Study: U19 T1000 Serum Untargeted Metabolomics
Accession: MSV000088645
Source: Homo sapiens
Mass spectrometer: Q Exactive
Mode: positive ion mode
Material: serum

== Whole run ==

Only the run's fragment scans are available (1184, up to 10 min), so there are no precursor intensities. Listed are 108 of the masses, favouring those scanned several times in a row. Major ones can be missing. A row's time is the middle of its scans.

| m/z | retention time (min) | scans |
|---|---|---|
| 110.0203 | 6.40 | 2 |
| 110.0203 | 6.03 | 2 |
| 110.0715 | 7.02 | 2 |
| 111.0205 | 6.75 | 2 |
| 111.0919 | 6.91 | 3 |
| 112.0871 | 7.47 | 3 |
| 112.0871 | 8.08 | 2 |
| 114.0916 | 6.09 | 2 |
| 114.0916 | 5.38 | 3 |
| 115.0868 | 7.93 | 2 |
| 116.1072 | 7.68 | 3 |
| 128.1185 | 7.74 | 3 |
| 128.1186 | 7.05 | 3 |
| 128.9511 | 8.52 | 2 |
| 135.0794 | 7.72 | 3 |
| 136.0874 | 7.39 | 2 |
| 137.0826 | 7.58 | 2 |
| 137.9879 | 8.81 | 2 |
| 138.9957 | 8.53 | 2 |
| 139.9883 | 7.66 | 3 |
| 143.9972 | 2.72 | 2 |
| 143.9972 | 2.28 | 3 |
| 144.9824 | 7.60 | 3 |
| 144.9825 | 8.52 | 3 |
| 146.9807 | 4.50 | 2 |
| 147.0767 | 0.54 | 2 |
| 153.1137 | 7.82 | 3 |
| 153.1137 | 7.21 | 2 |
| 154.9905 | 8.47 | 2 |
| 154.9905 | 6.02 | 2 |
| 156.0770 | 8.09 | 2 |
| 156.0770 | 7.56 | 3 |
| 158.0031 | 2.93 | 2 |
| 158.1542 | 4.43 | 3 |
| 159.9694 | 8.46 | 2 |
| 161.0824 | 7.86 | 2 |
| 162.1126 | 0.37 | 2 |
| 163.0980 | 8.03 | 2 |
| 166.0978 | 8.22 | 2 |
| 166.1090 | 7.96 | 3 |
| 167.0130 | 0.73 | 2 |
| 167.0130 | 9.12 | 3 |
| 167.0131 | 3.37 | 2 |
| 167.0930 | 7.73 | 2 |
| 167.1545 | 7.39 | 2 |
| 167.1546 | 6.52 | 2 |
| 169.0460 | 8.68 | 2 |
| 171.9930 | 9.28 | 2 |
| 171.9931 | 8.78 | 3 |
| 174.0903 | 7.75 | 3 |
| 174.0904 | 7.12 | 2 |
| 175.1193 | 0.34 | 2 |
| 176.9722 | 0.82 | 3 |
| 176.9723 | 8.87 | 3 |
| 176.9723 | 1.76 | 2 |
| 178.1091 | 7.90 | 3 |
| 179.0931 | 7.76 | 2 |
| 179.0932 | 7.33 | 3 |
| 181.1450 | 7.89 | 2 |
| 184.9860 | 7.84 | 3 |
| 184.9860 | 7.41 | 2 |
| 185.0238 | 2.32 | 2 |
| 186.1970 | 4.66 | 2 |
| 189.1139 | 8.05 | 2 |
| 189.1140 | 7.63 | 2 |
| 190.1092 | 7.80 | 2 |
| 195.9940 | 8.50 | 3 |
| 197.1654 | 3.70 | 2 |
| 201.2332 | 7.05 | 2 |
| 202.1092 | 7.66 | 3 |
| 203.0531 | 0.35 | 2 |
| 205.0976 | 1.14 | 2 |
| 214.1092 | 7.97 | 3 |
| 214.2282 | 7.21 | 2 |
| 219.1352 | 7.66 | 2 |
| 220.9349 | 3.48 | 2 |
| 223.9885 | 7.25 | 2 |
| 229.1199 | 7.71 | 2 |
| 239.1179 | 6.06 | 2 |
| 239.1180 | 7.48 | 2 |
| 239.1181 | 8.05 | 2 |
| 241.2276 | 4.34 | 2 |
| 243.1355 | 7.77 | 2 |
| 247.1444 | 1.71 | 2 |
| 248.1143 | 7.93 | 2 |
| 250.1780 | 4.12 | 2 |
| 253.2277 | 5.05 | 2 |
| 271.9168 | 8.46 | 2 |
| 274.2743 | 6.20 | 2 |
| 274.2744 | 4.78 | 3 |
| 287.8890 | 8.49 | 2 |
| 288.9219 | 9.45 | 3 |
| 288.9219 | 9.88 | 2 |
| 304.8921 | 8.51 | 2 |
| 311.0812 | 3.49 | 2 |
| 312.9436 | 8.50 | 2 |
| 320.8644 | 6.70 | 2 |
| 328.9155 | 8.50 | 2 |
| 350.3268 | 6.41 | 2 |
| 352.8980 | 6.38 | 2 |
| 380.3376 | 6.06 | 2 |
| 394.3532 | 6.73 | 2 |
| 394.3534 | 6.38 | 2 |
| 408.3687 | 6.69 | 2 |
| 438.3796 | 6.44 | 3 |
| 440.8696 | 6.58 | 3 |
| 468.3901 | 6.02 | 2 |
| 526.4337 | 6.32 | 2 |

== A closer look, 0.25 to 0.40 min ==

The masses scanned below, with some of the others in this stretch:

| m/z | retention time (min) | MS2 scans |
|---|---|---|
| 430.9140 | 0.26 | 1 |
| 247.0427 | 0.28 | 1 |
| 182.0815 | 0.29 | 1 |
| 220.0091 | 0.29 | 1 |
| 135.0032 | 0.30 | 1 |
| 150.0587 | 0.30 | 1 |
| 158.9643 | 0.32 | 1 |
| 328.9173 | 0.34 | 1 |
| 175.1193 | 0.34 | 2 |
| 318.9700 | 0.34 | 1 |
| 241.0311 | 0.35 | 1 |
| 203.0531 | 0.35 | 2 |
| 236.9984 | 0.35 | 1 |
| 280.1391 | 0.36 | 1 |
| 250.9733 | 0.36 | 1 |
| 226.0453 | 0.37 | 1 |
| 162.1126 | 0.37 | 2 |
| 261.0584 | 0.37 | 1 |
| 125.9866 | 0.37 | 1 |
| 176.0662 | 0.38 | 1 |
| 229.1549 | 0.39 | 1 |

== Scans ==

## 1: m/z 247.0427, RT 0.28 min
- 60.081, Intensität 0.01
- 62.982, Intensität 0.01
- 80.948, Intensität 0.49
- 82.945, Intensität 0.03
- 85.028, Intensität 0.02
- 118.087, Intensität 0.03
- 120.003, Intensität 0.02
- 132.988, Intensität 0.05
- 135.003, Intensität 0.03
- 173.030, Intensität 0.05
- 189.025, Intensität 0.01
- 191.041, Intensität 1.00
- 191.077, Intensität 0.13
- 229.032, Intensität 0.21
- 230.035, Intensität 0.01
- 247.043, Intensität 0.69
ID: Ion formula probably C7H12NaO8+. This spectrum alone may not be enough to confirm it. Some main peaks are unassigned, so the spectrum may be mixed.

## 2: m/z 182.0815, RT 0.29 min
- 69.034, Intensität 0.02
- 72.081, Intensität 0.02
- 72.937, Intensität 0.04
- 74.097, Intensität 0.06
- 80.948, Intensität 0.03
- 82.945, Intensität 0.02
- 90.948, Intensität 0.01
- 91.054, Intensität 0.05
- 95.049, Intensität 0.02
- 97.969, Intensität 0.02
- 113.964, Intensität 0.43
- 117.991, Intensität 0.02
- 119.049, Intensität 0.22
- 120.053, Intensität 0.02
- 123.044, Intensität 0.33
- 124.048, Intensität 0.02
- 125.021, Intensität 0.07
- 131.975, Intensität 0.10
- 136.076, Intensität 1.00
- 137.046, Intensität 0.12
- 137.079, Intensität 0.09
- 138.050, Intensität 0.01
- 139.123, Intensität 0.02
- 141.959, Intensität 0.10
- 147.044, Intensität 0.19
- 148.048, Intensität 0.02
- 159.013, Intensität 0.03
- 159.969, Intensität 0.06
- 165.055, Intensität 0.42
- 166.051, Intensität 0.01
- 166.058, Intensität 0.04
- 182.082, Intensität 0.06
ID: C9H11NO3, seen as [M+H]+; assigned to Tyrosine, NC(Cc1ccc(O)cc1)C(=O)O. Estimated probability 0.93. Class: Carboxylic acids and derivatives.
Peaks:
  91.054 C7H7+ benzyl/tropylium
  119.049 C8H7O+ (CH5NO2 lost)
  123.044 C7H7O2+ (C2H5NO lost)
  136.076 C8H10NO+ tyrosine immonium
  147.044 C9H7O2+ (H2O + NH3 lost)
  165.055 C9H9O3+ (NH3 lost)
  182.082 C9H12NO3+ precursor
Structure candidates for C9H11NO3 [M+H]+, most likely first:
  93% Tyrosine, NC(Cc1ccc(O)cc1)C(=O)O
  7% none of these

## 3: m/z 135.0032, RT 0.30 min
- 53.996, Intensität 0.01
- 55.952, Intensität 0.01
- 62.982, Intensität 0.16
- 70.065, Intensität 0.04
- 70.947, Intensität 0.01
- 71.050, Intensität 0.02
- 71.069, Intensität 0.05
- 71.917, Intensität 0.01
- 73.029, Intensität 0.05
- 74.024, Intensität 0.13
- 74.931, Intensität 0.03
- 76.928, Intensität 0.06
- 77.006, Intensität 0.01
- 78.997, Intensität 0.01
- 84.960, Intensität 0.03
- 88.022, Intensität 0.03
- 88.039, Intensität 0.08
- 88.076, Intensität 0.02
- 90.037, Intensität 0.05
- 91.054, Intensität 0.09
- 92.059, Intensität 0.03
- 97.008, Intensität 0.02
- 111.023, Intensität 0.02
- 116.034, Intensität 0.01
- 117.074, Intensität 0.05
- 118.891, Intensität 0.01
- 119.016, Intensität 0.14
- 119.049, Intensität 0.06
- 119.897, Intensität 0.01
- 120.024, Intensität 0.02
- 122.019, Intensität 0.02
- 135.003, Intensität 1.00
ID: Unknown.

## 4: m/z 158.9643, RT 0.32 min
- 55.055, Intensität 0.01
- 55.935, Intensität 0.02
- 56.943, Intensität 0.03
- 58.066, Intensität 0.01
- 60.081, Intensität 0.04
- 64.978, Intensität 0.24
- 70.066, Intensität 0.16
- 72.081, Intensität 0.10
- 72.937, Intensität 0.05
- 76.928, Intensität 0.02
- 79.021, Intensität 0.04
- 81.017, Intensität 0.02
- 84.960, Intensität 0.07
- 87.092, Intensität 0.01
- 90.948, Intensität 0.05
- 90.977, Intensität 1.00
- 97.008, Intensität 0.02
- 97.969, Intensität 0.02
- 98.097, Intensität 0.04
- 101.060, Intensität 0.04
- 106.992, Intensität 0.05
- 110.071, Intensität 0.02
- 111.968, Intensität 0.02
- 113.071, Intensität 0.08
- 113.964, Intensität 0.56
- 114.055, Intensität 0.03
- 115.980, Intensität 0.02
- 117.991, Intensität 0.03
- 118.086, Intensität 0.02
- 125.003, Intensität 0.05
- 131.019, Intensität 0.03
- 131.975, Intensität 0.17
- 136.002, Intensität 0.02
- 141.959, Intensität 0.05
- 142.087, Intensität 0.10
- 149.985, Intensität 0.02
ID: Reads as salt cluster ion. This scan alone may not settle the call. Estimated probability 0.78.

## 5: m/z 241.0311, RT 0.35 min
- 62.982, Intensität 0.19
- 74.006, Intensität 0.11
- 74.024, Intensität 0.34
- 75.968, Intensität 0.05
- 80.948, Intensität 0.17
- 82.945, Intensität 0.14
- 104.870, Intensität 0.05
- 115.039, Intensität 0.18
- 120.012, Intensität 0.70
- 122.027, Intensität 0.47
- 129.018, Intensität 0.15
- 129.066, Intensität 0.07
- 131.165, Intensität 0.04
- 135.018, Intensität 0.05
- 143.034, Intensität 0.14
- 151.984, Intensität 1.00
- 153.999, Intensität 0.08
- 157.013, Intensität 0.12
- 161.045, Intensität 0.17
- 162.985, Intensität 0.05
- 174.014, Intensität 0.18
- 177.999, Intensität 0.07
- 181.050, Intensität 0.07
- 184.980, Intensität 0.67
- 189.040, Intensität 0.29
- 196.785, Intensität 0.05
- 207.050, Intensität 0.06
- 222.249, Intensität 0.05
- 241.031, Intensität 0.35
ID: [M+H]+ of C6H12N2O4S2, probably Cystine, NC(CSSCC(N)C(=O)O)C(=O)O. Estimated probability 0.90. Class: Carboxylic acids and derivatives.
Peaks:
  74.006 C2H4NS+
  74.024 C2H4NO2+
  115.039 C5H7O3+
  120.012 C3H6NO2S+
  122.027 C3H8NO2S+
  129.018 C5H5O4+
  129.066 C5H9N2O2+
  143.034 C6H7O4+
  151.984 C3H6NO2S2+ (C3H7NO2 lost)
  153.999 C3H8NO2S2+ (C3H5NO2 lost)
  177.999 C5H8NO2S2+ (CH5NO2 lost)
  241.031 C6H13N2O4S2+ precursor
Structure candidates for C6H12N2O4S2 [M+H]+, most likely first:
  90% Cystine, NC(CSSCC(N)C(=O)O)C(=O)O
  10% none of these

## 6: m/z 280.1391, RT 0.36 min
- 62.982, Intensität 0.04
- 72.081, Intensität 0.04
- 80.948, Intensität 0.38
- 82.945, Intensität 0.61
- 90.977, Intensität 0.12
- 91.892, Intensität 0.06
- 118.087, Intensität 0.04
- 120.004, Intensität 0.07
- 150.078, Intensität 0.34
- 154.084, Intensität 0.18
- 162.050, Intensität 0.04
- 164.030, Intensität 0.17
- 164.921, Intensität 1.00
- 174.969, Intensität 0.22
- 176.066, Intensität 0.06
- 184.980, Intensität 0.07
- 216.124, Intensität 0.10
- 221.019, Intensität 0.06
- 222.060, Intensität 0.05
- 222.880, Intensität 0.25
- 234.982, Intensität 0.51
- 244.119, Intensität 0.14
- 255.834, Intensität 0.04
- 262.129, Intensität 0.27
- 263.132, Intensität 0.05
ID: C11H22NO7+; most likely C11H21NO7 as [M+H]+. No structure assigned. Some main peaks are unassigned, so the spectrum may be mixed.

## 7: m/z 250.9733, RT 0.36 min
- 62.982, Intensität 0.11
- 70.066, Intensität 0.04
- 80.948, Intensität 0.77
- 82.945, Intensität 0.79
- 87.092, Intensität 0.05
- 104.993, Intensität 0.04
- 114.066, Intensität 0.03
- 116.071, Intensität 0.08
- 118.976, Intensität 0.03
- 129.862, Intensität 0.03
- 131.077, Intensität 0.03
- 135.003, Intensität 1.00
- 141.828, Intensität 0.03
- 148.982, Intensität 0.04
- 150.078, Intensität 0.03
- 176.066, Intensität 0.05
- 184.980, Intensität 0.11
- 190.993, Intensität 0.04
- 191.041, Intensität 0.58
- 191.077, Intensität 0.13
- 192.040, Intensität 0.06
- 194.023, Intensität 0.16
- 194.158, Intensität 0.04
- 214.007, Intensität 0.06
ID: No annotation.

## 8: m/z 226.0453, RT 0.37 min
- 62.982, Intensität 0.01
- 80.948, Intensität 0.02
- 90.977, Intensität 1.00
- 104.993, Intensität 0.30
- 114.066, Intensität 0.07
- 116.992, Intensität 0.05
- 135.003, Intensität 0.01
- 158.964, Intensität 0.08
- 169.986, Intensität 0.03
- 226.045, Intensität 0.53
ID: Appears at about the same time as scan 2, and the two masses fit one molecule, C9H11NO3, as [M+H]+ there and [M+2Na-H]+ here. Without that clue: Reads as inorganic or metal-containing ion. Estimated probability 0.80.

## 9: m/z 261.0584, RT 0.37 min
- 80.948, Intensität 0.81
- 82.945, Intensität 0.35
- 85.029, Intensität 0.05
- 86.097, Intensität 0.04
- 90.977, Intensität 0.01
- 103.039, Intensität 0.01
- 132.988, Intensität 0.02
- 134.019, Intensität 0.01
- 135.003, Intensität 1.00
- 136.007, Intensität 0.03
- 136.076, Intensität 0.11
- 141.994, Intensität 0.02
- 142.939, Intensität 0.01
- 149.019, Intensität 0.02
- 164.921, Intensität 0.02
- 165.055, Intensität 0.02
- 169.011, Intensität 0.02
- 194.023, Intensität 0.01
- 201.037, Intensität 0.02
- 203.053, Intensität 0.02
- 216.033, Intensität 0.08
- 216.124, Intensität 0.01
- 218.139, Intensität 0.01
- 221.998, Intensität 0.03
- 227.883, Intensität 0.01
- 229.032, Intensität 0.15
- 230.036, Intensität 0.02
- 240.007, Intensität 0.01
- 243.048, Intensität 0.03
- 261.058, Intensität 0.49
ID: Ion formula probably C8H14NaO8+. Some main peaks are unassigned, so the spectrum may be mixed.

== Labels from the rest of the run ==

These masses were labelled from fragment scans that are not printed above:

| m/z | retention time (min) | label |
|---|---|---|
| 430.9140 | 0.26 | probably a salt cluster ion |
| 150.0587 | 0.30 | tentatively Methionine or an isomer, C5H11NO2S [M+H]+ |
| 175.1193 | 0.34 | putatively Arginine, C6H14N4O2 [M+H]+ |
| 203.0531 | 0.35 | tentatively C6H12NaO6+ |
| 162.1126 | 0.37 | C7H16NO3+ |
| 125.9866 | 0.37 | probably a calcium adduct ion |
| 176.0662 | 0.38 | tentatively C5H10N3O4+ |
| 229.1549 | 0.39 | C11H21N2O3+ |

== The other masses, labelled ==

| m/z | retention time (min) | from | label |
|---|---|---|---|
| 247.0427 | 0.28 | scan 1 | tentatively C7H12NaO8+ (the spectrum may be mixed) |
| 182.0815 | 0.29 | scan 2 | Tyrosine, C9H11NO3 [M+H]+ |
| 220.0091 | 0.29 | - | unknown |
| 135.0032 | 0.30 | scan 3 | unknown |
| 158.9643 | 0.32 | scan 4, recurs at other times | probably a salt cluster ion (perhaps background, or a peak's tail) |
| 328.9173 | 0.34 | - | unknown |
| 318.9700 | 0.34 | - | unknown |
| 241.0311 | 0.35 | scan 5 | likely Cystine, C6H12N2O4S2 [M+H]+ |
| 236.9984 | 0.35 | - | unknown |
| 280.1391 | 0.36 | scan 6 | probably C11H21NO7 [M+H]+ (the spectrum may be mixed) |
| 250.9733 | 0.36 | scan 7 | unknown |
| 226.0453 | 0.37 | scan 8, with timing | probably [M+2Na-H]+ of the molecule that gives 182.0815 (Tyrosine) |
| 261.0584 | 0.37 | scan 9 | tentatively C8H14NaO8+ (the spectrum may be mixed) |

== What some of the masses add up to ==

- At 0.29 min, 2 masses probably come from one molecule, Tyrosine (C9H11NO3): 182.0815 [M+H]+ and 226.0453 [M+2Na-H]+.